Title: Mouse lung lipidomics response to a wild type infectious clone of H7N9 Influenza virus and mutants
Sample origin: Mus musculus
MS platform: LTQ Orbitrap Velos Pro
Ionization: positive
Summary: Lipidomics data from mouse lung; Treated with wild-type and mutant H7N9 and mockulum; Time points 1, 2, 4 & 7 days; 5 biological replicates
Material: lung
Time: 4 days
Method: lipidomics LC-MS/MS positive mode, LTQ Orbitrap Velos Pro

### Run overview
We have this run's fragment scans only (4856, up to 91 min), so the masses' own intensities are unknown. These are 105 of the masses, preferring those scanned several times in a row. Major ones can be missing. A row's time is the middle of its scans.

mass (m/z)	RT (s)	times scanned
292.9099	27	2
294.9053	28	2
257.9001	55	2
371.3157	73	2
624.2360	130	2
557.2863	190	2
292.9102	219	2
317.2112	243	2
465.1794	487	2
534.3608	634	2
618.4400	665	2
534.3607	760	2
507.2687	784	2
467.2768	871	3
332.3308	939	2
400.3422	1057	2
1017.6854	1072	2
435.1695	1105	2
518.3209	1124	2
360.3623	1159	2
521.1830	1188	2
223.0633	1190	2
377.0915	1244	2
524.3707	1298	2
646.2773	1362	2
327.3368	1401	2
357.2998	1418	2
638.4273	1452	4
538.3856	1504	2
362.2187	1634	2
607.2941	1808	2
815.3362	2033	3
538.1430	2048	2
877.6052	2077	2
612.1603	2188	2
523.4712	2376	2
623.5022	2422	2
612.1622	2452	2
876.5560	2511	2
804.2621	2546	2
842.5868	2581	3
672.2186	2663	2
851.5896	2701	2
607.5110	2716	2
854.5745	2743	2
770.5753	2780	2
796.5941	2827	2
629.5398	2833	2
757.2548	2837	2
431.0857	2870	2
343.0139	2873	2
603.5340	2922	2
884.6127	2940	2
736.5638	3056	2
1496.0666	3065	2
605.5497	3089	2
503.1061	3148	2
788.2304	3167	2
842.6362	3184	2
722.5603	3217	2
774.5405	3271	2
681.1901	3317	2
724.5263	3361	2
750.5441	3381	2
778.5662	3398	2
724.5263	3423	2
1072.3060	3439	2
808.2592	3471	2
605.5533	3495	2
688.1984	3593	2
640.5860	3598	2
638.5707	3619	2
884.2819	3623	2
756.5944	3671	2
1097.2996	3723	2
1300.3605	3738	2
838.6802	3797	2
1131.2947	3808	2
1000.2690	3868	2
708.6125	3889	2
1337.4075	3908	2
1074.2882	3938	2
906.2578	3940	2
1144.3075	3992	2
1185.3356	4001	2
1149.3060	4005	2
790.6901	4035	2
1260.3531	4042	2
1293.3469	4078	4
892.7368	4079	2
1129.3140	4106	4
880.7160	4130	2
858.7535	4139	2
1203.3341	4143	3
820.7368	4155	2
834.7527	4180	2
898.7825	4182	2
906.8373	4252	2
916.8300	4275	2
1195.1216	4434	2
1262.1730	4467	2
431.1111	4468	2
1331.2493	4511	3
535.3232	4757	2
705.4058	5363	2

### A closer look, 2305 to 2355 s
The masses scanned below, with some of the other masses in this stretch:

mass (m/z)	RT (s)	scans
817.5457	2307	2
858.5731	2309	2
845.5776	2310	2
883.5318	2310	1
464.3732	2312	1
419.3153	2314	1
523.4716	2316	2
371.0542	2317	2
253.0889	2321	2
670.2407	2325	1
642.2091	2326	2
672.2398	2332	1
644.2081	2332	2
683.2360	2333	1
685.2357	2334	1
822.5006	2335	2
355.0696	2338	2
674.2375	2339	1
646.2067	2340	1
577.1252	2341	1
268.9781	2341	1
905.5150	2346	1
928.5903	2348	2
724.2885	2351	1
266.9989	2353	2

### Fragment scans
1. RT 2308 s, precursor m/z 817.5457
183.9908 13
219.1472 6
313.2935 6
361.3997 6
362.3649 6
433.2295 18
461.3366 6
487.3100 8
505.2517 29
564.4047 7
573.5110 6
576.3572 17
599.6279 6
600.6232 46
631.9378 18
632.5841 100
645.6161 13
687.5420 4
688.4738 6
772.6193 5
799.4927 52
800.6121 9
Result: Tentative composition C48H73N4O7+. This ion alone may not settle the call. Some main peaks are unassigned, so the spectrum may be mixed.

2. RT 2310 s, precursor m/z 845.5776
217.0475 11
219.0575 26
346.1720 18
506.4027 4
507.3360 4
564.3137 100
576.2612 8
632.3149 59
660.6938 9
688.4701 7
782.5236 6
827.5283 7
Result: Tentative composition C48H82N2O8P+.

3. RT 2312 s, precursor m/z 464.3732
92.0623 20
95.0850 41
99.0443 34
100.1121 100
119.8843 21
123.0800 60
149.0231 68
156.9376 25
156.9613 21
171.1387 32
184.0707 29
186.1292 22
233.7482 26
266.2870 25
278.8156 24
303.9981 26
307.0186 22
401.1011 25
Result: Ion formula C28H50NO4+; adduct and structure open. Estimated probability 0.92.

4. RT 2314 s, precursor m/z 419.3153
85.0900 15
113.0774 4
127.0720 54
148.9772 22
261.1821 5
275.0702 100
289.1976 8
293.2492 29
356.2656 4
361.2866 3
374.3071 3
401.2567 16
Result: Ion formula C26H43O4+; adduct and structure open. This scan alone may not settle the call. Some main peaks are unassigned, so the spectrum may be mixed.

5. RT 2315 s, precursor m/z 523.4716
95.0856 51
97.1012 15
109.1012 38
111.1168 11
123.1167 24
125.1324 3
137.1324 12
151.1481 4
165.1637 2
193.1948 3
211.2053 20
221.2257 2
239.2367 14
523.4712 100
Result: Ion formula C33H63O4+; adduct and structure open. Estimated probability 0.96.

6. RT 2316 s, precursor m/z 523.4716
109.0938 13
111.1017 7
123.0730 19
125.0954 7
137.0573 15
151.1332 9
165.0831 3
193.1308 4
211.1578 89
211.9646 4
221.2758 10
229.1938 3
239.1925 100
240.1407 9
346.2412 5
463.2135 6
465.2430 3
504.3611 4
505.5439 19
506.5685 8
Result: Ion formula C33H63O4+; adduct and structure open. This scan alone may not settle the call.

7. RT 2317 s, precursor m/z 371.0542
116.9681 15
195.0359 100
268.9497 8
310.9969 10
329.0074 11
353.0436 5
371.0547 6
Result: Reads as metal adduct ion. Estimated probability 0.78.

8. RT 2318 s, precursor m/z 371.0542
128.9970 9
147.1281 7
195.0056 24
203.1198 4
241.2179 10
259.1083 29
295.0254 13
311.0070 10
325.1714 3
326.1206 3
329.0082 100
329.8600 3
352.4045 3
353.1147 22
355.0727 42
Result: Reads as metal adduct ion. This scan alone may not settle the call. Estimated probability 0.76.

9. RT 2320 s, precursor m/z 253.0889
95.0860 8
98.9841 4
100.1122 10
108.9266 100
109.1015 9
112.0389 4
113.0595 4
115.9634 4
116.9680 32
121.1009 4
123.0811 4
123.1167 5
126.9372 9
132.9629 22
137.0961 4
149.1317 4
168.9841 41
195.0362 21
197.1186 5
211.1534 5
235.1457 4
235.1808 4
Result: Fragments with one fitting formula: 109.1015 C8H13+, 95.0860 C7H11+. No formula scored well. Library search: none.

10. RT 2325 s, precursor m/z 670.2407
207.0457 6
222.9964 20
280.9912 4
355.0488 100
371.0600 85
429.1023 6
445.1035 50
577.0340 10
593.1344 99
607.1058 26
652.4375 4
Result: Reads as siloxane background ion. This scan alone may not settle the call. Estimated probability 0.93.

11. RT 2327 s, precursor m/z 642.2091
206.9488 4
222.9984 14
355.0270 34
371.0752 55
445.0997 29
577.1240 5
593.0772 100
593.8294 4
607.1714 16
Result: Reads as siloxane background ion. This scan alone may not settle the call. Estimated probability 0.93.

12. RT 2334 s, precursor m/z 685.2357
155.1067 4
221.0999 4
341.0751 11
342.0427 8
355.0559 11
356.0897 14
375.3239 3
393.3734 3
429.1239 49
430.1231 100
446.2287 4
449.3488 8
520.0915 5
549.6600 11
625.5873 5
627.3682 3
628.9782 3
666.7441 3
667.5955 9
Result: Reads as siloxane background ion. This scan alone may not settle the call. Estimated probability 0.82.

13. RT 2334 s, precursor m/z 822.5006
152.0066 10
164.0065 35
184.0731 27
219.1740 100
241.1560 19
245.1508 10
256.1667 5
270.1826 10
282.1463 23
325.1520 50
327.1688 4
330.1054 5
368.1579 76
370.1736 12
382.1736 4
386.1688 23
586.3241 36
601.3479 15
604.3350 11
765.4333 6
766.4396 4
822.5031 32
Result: Likely formula C48H69N3O7 ([M+Na]+, ion C48H69N3NaO7+). Estimated probability 0.88.
Structure candidates for C48H69N3O7 [M+Na]+, most likely first:
CC(C)(C)c1cc(Cn2c(=O)n(Cc3cc(C(C)(C)C)c(O)c(C(C)(C)C)c3)c(=O)n(Cc3cc(C(C)(C)C)c(O)c(C(C)(C)CO)c3)c2=O)cc(C(C)(C)C)c1O (in silico) 0.07
CC(C)(C)c1cc(Cn2c(=O)n(Cc3cc(C(C)(C)C)c(O)c(C(C)(C)C)c3)c(=O)n(C(O)c3cc(C(C)(C)C)c(O)c(C(C)(C)C)c3)c2=O)cc(C(C)(C)C)c1O (in silico) 0.04
CC(C)(C)c1cc(Cn2c(=O)n(Cc3cc(C(C)(C)C)c(O)c(C(C)(C)C)c3)c(=O)n(Cc3cc(C(C)(C)C)c(O)c(C(C)(C)C)c3O)c2=O)cc(C(C)(C)C)c1O (in silico) 0.04
other 0.85

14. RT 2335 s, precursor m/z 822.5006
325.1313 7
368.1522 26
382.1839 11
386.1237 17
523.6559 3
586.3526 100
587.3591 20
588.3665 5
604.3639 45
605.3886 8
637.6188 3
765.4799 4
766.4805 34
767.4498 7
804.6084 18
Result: Likely formula C48H69N3O7 ([M+Na]+, ion C48H69N3NaO7+). This scan alone may not settle the call. Estimated probability 0.83.
Structure candidates for C48H69N3O7 [M+Na]+, most likely first:
CC(C)(C)c1cc(Cn2c(=O)n(Cc3cc(C(C)(C)C)c(O)c(C(C)(C)C)c3)c(=O)n(Cc3cc(C(C)(C)C)c(O)c(C(C)(C)CO)c3)c2=O)cc(C(C)(C)C)c1O (in silico) 0.05
CC(C)(C)c1cc(Cn2c(=O)n(Cc3cc(C(C)(C)C)c(O)c(C(C)(C)C)c3)c(=O)n(C(O)c3cc(C(C)(C)C)c(O)c(C(C)(C)C)c3)c2=O)cc(C(C)(C)C)c1O (in silico) 0.03
CC(C)(C)c1cc(Cn2c(=O)n(Cc3cc(C(C)(C)C)c(O)c(C(C)(C)C)c3)c(=O)n(Cc3cc(C(C)(C)C)c(O)c(C(C)(C)C)c3O)c2=O)cc(C(C)(C)C)c1O (in silico) 0.03
other 0.89

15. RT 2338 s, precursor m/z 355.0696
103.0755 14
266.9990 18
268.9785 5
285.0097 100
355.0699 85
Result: Reads as siloxane background ion. Estimated probability 0.95.

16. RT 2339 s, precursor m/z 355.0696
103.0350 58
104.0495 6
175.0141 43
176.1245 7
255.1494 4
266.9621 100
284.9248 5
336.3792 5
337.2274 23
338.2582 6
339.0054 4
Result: Reads as siloxane background ion. This scan alone may not settle the call. Estimated probability 0.93.

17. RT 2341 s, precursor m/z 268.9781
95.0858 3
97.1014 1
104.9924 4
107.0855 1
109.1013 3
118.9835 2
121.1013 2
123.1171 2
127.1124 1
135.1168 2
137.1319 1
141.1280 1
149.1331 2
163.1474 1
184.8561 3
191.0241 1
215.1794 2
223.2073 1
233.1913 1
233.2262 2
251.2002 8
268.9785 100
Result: No formula scored well. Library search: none.

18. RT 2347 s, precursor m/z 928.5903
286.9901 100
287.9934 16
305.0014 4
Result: Tentative composition C49H87NO13P+. This scan alone may not settle the call. Estimated probability 0.70.

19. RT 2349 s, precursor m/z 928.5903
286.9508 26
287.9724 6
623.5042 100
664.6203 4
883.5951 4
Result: Likely the lipid PI 40:6 (C49H83O13P, [M+NH4]+). Estimated probability 0.72.

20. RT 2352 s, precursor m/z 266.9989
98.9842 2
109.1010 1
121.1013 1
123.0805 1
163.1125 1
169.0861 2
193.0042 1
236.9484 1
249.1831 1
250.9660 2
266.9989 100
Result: Reads as inorganic or metal-containing ion. This scan alone may not settle the call. Estimated probability 0.78.

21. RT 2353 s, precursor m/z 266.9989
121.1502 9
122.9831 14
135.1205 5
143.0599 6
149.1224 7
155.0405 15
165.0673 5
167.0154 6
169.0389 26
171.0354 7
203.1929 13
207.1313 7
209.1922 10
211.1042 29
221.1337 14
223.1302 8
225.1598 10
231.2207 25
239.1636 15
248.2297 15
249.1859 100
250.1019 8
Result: Reads as inorganic or metal-containing ion. This scan alone may not settle the call. Estimated probability 0.78.

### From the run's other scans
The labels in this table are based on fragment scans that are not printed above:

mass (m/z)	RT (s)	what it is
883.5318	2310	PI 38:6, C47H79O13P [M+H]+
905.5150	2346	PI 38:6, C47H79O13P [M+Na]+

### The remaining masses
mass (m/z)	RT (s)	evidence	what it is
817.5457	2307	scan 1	tentatively C48H73N4O7+ (the spectrum may be mixed)
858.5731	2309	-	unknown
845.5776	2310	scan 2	tentatively C48H82N2O8P+
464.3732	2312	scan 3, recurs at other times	C28H50NO4+ (perhaps background, or a peak's tail)
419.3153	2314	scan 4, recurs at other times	probably C26H43O4+ (the spectrum may be mixed) (perhaps background, or a peak's tail)
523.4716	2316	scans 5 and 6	C33H63O4+
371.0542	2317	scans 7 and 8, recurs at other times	probably a metal adduct ion (perhaps background, or a peak's tail)
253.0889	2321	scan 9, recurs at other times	unknown (perhaps background, or a peak's tail)
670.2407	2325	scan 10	probably a siloxane background ion
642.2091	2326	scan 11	probably a siloxane background ion
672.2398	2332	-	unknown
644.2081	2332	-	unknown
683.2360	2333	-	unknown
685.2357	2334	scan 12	probably a siloxane background ion
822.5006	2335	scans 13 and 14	probably C48H69N3O7 [M+Na]+
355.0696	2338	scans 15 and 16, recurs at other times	probably a siloxane background ion (perhaps background, or a peak's tail)
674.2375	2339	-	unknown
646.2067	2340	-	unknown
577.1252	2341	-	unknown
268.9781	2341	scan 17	unknown
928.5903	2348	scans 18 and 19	likely PI 40:6, C49H83O13P [M+NH4]+
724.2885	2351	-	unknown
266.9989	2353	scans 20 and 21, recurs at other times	probably an inorganic or metal-containing ion (perhaps background, or a peak's tail)